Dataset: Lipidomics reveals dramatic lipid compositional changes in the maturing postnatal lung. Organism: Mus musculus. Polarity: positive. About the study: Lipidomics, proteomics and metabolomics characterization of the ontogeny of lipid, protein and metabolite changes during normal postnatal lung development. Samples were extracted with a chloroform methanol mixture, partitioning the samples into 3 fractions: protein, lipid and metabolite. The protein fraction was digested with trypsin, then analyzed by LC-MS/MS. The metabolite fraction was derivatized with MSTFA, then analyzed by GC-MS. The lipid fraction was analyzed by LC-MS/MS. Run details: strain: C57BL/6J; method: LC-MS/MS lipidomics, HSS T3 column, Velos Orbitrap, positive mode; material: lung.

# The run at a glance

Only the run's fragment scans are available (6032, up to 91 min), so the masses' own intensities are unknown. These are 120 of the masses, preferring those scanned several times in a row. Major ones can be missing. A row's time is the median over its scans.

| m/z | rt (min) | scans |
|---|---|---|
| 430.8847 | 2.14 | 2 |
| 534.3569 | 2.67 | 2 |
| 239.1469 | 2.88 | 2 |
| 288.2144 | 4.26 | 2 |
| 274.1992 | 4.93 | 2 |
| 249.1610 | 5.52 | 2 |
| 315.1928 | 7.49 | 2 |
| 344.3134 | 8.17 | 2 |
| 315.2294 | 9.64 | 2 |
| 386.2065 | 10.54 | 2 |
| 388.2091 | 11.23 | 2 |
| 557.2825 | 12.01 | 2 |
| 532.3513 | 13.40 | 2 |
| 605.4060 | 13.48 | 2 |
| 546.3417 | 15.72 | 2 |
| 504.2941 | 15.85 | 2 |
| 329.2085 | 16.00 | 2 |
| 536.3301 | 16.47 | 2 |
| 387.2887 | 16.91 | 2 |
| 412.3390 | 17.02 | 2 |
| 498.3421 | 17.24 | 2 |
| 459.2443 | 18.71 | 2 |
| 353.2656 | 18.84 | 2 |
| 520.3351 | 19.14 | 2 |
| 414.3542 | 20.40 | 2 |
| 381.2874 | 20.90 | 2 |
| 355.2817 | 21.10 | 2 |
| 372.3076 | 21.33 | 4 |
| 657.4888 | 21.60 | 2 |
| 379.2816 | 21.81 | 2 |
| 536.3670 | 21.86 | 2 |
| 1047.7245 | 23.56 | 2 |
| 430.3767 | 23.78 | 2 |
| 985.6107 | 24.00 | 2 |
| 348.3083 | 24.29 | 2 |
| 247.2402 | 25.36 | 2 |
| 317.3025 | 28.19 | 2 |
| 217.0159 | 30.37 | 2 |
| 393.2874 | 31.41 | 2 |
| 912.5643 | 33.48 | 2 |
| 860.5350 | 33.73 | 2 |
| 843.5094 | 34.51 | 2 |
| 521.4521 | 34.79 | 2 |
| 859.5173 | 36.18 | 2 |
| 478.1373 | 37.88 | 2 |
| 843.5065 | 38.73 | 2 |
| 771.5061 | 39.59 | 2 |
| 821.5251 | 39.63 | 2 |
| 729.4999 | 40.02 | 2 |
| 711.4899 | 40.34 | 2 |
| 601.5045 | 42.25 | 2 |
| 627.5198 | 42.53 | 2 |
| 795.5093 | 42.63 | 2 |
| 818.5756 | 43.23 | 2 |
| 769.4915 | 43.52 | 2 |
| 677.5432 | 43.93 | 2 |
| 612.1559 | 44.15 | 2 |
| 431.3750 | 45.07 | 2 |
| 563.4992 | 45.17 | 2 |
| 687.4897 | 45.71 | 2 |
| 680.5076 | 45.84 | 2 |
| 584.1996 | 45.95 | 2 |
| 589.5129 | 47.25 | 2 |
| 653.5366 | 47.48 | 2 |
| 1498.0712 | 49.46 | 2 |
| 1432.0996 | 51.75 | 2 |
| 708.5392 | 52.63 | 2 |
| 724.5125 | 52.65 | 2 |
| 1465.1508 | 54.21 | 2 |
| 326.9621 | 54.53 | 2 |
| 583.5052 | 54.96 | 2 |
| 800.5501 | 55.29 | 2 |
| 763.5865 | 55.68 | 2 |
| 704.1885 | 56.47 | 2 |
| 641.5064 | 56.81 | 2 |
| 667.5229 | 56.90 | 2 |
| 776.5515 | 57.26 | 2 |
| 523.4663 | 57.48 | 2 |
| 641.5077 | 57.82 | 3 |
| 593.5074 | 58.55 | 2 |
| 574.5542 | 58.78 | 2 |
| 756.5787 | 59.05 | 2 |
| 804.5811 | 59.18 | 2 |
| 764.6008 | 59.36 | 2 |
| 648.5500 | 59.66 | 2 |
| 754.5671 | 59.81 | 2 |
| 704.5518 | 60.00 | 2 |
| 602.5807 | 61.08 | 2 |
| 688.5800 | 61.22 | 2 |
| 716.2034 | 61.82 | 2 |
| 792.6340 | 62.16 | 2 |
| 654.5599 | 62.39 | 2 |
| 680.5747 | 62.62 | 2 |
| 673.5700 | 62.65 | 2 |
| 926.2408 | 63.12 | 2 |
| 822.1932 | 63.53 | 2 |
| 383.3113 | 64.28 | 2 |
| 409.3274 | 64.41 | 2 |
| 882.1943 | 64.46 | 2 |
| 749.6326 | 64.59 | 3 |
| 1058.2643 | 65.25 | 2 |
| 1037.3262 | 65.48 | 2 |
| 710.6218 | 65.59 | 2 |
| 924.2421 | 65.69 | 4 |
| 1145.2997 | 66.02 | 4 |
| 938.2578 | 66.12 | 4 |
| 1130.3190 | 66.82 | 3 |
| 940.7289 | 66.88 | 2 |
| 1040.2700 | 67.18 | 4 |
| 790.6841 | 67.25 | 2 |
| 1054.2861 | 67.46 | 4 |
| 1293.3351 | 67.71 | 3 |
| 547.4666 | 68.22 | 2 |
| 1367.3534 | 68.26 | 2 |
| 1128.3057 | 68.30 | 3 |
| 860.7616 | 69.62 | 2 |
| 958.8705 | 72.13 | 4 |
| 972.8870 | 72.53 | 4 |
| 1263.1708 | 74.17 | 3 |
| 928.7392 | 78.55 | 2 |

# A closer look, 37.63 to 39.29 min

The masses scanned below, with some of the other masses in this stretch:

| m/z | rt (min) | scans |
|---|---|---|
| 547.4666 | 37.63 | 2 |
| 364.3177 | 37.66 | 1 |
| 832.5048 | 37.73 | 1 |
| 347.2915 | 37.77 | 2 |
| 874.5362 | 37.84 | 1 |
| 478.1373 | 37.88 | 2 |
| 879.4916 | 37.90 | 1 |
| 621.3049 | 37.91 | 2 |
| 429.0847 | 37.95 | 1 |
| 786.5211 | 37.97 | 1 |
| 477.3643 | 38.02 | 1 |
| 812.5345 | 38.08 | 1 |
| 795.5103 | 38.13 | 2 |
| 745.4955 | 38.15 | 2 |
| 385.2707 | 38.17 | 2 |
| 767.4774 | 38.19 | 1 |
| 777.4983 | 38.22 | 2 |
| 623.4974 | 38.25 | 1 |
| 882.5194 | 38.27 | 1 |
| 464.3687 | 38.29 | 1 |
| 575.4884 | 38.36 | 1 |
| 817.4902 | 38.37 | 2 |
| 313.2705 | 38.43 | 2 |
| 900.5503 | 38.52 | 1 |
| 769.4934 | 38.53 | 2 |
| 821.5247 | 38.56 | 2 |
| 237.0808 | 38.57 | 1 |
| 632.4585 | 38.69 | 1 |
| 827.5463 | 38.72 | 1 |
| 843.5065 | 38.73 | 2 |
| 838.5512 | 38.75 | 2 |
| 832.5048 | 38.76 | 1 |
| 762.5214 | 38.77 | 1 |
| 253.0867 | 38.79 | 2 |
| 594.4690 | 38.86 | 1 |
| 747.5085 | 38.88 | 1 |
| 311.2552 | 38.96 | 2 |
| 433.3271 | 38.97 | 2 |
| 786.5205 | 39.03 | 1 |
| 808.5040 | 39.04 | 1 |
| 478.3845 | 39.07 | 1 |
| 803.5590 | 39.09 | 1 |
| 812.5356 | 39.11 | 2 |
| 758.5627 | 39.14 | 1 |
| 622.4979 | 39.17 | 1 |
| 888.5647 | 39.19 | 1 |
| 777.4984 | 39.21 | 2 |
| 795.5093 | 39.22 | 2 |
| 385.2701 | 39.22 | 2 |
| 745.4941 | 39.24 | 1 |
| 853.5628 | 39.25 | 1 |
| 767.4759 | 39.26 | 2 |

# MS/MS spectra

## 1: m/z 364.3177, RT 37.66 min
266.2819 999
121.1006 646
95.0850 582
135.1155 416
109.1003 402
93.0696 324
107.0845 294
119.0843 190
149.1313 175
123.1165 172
Composition C23H42NO2+; not identified further. Confidence 0.99.
Peaks:
93.0696 C7H9+
95.0850 C7H11+
107.0845 C8H11+
109.1003 C8H13+
119.0843 C9H11+
121.1006 C9H13+
123.1165 C9H15+
135.1155 C10H15+
149.1313 C11H17+
266.2819 C18H36N+ (C5H6O2 lost)

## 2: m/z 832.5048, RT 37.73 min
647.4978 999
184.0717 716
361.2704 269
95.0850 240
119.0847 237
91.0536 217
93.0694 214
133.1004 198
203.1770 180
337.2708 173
PS 40:8, C46H74NO10P, [M+H]+; phosphatidylserine by its class-specific fragments.
Peaks:
91.0536 C7H7+
93.0694 C7H9+
95.0850 C7H11+
119.0847 C9H11+
133.1004 C10H13+
337.2708 C21H37O3+
361.2704 C23H37O3+

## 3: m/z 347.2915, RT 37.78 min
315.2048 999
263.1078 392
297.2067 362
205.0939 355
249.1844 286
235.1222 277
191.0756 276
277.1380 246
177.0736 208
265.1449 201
Composition C23H39O2+; not identified further. This scan alone may not settle the call. Much of the strong signal is not assigned to this ion.

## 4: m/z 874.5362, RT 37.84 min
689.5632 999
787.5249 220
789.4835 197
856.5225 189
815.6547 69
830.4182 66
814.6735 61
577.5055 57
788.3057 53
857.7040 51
Ion formula probably C45H81NO13P+. This ion alone may not settle the call.

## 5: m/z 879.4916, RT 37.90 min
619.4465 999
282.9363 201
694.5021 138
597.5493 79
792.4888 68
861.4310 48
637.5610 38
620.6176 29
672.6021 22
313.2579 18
Likely the lipid PI 36:5 (C45H77O13P, [M+Na]+). This scan alone may not settle the call. Confidence 0.86.

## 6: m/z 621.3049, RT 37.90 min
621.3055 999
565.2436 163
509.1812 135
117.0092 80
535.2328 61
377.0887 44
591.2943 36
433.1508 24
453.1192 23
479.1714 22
Ion formula probably C33H51O7P2+. This spectrum alone may not be enough to confirm it. Confidence 0.64.
Peaks:
377.0887 C15H23O7P2+
433.1508 C19H31O7P2+
453.1192 C21H27O7P2+
479.1714 C24H33O6P2+
509.1812 C25H35O7P2+
535.2328 C28H41O6P2+ (C5H10O lost)
565.2436 C29H43O7P2+ (C4H8 lost)
591.2943 C32H49O6P2+ (CH2O lost)
621.3055 C33H51O7P2+ (precursor)

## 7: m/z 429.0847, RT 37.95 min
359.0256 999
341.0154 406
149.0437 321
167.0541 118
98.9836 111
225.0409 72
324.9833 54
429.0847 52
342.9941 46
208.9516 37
Likely siloxane background ion. Confidence 0.95.

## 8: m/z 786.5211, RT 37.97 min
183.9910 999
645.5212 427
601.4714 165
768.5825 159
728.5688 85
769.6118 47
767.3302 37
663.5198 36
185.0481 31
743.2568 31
Ion formula probably C42H77NO10P+. Confidence 0.59.
Peaks:
183.9910 C7H5O4P+•
601.4714 C38H66O3P+
645.5212 C40H72NO3P+•

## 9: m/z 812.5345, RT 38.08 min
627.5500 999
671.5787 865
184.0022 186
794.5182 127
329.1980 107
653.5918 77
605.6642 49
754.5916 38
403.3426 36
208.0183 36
Ion formula probably C44H79NO10P+.
Peaks:
627.5500 C38H75O6+

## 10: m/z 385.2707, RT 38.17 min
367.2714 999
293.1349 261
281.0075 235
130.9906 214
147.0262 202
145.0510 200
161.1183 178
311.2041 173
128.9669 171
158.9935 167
Composition C25H37O3+; not identified further. This scan alone may not settle the call. Much of the strong signal is not assigned to this ion.

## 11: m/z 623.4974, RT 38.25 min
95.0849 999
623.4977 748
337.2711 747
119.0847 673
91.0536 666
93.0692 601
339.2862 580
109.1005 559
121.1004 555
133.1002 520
Composition C41H67O4+; not identified further. Confidence 0.93. Likely class: Glycerolipids.
Peaks:
91.0536 C7H7+
93.0692 C7H9+
95.0849 C7H11+
109.1005 C8H13+
119.0847 C9H11+
121.1004 C9H13+
133.1002 C10H13+
337.2711 C21H37O3+
339.2862 C21H39O3+
623.4977 C41H67O4+ (precursor)

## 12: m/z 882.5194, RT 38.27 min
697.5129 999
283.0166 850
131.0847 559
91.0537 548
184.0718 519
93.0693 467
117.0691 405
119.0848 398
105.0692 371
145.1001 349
[M+H]+ of PS 44:11, C50H76NO10P (rule-based lipid annotation).
Peaks:
91.0537 C7H7+
93.0693 C7H9+
105.0692 C8H9+
117.0691 C9H9+
119.0848 C9H11+
131.0847 C10H11+
145.1001 C11H13+

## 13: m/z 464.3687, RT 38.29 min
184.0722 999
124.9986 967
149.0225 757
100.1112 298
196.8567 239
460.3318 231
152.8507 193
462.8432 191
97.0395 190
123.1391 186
Small ions: 100.1112 C6H14N+, 97.0395 C4H5N2O+. Formula: undetermined. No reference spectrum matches.

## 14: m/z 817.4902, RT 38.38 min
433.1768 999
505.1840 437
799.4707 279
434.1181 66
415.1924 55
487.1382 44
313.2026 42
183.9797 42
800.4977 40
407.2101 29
Ion formula probably C44H75NaO10P+. This scan alone may not settle the call.

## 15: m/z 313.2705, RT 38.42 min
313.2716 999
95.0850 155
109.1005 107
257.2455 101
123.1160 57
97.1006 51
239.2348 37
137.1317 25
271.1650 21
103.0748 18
Composition C19H37O3+; not identified further. Confidence 1.00. Likely class: Glycerolipids.
Peaks:
95.0850 C7H11+
97.1006 C7H13+
103.0748 C5H11O2+
109.1005 C8H13+
123.1160 C9H15+
137.1317 C10H17+
239.2348 C16H31O+ (C3H6O2 lost)
257.2455 C16H33O2+ (C3H4O lost)
313.2716 C19H37O3+ (precursor)

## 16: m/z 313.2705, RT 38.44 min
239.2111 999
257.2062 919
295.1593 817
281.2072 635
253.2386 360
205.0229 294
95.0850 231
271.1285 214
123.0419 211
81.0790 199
Composition C19H37O3+; not identified further. This scan alone may not settle the call. Much of the strong signal is not assigned to this ion.

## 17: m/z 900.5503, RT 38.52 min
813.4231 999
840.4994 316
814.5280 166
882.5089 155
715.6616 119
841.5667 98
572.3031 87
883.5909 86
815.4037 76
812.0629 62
Ion formula probably C47H83NO13P+. This ion alone may not settle the call. Much of the strong signal is not assigned to this ion.

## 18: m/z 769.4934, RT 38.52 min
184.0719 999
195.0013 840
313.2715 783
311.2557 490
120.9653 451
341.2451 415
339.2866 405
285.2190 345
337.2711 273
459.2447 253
Formula: undetermined. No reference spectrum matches.

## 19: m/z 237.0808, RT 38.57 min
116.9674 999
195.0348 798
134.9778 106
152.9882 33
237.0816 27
Likely inorganic or metal-containing ion. Confidence 0.93.

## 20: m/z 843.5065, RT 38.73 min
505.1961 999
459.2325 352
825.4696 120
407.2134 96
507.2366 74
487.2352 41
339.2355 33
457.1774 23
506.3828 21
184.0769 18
Ion formula probably C46H77NaO10P+.
Peaks:
407.2134 C17H37NaO7P+
505.1961 C26H34O8P+

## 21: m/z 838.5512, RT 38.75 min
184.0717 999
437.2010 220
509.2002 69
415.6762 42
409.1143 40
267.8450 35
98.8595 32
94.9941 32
Ion C46H81NO10P+, likely [M]+ of C46H81NO10P; structure open. Confidence 0.73. Likely class: Glycerophospholipids.
Peaks:
184.0717 C5H15NO4P+

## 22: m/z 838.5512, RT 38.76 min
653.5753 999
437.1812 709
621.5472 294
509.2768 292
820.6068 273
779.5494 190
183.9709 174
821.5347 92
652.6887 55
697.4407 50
Ion formula probably C46H81NO10P+. This scan alone may not settle the call. Confidence 0.72.
Peaks:
437.1812 C25H27NO6+•
697.4407 C38H66O9P+

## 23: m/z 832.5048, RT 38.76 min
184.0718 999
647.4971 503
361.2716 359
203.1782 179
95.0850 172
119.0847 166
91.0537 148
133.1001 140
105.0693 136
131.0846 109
[M+H]+ of PS 40:8, C46H74NO10P (rule-based lipid annotation).
Peaks:
91.0537 C7H7+
95.0850 C7H11+
105.0693 C8H9+
119.0847 C9H11+
131.0846 C10H11+
133.1001 C10H13+
203.1782 C15H23+
361.2716 C23H37O3+

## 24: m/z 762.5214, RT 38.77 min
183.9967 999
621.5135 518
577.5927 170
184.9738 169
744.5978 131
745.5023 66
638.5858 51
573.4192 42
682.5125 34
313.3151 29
Ion formula probably C40H77NO10P+. This scan alone may not settle the call. Much of the strong signal is not assigned to this ion.

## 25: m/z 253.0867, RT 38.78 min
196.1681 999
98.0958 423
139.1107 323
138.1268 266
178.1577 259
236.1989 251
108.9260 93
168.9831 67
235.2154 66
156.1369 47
Small ions: 139.1107 C9H15O+, 98.0958 C6H12N+. Formula: undetermined. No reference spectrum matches.

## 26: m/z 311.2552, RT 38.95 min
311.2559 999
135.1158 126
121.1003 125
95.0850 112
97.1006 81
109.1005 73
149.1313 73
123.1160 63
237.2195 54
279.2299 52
Composition C19H35O3+; not identified further. Confidence 1.00.
Peaks:
95.0850 C7H11+
97.1006 C7H13+
109.1005 C8H13+
121.1003 C9H13+
123.1160 C9H15+
135.1158 C10H15+
149.1313 C11H17+
237.2195 C16H29O+ (C3H6O2 lost)
279.2299 C18H31O2+ (CH4O lost)
311.2559 C19H35O3+ (precursor)

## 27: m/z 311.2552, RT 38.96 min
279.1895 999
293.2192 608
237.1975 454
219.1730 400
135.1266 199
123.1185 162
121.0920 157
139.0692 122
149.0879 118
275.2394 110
Composition C19H35O3+; not identified further. This scan alone may not settle the call. Much of the strong signal is not assigned to this ion.

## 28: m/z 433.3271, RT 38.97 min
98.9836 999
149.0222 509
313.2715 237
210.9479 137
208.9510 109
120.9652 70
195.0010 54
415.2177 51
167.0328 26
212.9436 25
Ion formula probably C27H45O4+. Much of the strong signal is not assigned to this ion.

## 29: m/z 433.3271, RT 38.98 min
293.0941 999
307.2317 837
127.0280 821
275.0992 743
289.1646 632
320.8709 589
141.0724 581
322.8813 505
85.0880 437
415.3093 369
Ion formula probably C27H45O4+. Much of the strong signal is not assigned to this ion.

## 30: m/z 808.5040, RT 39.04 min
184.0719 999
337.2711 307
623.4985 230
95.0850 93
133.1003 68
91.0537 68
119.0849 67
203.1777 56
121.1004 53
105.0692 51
Ion C44H75NO10P+, likely [M+H]+ of C44H74NO10P; structure open. Confidence 0.96. Likely class: Glycerophospholipids.
Peaks:
91.0537 C7H7+
95.0850 C7H11+
105.0692 C8H9+
119.0849 C9H11+
121.1004 C9H13+
133.1003 C10H13+
184.0719 C5H15NO4P+
203.1777 C15H23+
337.2711 C21H37O3+

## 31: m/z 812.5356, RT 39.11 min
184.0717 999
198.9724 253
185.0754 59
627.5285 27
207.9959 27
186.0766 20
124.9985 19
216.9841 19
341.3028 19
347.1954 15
Ion C44H79NO10P+, likely [M+H]+ of C44H78NO10P; structure open. Confidence 0.97. Likely class: Glycerophospholipids.
Peaks:
184.0717 C5H15NO4P+

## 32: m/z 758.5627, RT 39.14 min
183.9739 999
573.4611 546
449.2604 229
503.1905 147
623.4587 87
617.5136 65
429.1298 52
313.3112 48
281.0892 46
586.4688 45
Ion formula probably C42H81NO8P+. This scan alone may not settle the call. Much of the strong signal is not assigned to this ion.

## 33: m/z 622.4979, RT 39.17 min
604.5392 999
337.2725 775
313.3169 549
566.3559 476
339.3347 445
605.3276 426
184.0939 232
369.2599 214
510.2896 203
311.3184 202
Ion formula probably C37H68NO6+. This scan alone may not settle the call. Much of the strong signal is not assigned to this ion.

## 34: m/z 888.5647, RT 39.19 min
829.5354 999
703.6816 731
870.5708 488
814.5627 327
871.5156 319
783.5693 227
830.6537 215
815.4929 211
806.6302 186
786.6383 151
Ion formula probably C48H84NNaO10P+. This ion alone may not settle the call.

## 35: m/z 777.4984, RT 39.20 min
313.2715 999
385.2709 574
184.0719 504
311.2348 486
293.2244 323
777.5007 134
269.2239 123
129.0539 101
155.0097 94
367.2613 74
Small ions: 129.0539 C6H9O3+. Formula: undetermined. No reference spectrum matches.

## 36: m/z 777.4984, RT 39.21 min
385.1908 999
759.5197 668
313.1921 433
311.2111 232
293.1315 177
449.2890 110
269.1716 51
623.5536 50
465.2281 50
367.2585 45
Ion formula probably C44H74O9P+.
Peaks:
293.1315 C23H17+
313.1921 C24H25+
367.2585 C18H40O5P+
385.1908 C23H30O3P+

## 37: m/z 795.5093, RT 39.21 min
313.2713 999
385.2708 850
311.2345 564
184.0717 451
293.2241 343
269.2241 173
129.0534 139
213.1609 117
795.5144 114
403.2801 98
Small ions: 129.0534 C6H9O3+. Formula: undetermined. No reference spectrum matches.

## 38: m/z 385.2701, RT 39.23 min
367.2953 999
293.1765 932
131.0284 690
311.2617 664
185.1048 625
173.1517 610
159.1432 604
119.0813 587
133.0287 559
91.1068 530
Ion formula probably C25H37O3+. Much of the strong signal is not assigned to this ion.

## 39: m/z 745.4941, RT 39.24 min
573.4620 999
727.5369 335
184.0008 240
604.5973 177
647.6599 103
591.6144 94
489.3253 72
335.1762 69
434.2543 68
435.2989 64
Ion formula probably C40H74O10P+.
Peaks:
335.1762 C26H23+
435.2989 C26H44O3P+
573.4620 C33H66O5P+

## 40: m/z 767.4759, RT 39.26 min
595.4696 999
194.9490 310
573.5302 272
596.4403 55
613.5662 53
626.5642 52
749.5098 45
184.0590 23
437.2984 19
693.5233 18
Ion formula probably C40H73NaO10P+.
Peaks:
595.4696 C39H63O4+

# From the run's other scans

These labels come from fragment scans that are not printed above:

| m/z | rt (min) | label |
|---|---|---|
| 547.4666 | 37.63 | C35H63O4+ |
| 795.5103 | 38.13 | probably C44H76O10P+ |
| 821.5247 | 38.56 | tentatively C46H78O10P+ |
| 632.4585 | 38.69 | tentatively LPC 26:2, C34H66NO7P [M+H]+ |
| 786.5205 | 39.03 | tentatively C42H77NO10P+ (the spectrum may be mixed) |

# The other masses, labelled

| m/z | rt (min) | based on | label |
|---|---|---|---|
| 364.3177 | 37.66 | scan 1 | C23H42NO2+ |
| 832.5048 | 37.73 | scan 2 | PS 40:8, C46H74NO10P [M+H]+ |
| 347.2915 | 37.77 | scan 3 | probably C23H39O2+ (the spectrum may be mixed) |
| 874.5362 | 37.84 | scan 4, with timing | probably [M+NH4]+ of the molecule that gives 879.4916 (likely PI 36:5) |
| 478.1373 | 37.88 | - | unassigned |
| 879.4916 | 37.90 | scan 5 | likely PI 36:5, C45H77O13P [M+Na]+ |
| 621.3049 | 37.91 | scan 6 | tentatively C33H51O7P2+ |
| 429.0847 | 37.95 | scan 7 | probably a siloxane background ion |
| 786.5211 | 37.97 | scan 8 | tentatively C42H77NO10P+ |
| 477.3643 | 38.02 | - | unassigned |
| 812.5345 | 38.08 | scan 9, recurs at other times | tentatively C44H79NO10P+ (perhaps background, or a peak's tail) |
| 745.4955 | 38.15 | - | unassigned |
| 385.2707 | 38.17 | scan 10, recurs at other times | probably C25H37O3+ (the spectrum may be mixed) (perhaps background, or a peak's tail) |
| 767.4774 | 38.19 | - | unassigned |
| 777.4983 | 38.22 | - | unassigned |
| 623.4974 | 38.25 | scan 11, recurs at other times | C41H67O4+ (perhaps background, or a peak's tail) |
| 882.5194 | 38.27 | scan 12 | PS 44:11, C50H76NO10P [M+H]+ |
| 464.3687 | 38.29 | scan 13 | unassigned |
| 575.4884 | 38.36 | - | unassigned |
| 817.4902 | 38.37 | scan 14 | tentatively C44H75NaO10P+ |
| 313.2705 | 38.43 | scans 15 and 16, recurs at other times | C19H37O3+ (perhaps background, or a peak's tail) |
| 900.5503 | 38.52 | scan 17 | tentatively C47H83NO13P+ (the spectrum may be mixed) |
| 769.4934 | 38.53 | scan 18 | unassigned |
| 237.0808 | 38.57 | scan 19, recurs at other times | probably an inorganic or metal-containing ion (perhaps background, or a peak's tail) |
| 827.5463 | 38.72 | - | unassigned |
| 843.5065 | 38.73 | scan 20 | tentatively C46H77NaO10P+ |
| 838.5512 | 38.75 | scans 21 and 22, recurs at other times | probably C46H81NO10P [M]+ (perhaps background, or a peak's tail) |
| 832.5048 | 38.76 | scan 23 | PS 40:8, C46H74NO10P [M+H]+ |
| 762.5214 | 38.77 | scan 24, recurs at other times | tentatively C40H77NO10P+ (the spectrum may be mixed) (perhaps background, or a peak's tail) |
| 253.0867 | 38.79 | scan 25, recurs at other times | unassigned (perhaps background, or a peak's tail) |
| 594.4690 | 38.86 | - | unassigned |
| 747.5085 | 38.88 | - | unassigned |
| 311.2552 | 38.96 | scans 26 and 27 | C19H35O3+ |
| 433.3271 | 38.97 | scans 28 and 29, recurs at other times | tentatively C27H45O4+ (the spectrum may be mixed) (perhaps background, or a peak's tail) |
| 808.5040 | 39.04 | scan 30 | probably C44H74NO10P [M+H]+ |
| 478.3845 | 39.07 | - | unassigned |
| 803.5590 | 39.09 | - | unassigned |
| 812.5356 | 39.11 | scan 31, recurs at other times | probably C44H78NO10P [M+H]+ (perhaps background, or a peak's tail) |
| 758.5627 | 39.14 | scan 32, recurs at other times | tentatively C42H81NO8P+ (the spectrum may be mixed) (perhaps background, or a peak's tail) |
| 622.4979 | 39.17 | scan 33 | tentatively C37H68NO6+ (the spectrum may be mixed) |
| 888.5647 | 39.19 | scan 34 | tentatively C48H84NNaO10P+ |
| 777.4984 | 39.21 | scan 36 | tentatively C44H74O9P+ |
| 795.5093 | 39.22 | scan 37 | unassigned |
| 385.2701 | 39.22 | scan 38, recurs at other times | tentatively C25H37O3+ (the spectrum may be mixed) (perhaps background, or a peak's tail) |
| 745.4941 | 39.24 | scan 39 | tentatively C40H74O10P+ |
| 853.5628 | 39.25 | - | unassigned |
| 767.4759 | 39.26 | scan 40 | tentatively C40H73NaO10P+ |

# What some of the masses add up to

- At 37.90 min, 2 masses probably come from one molecule, likely PI 36:5 (C45H77O13P): 879.4916 [M+Na]+ and 874.5362 [M+NH4]+.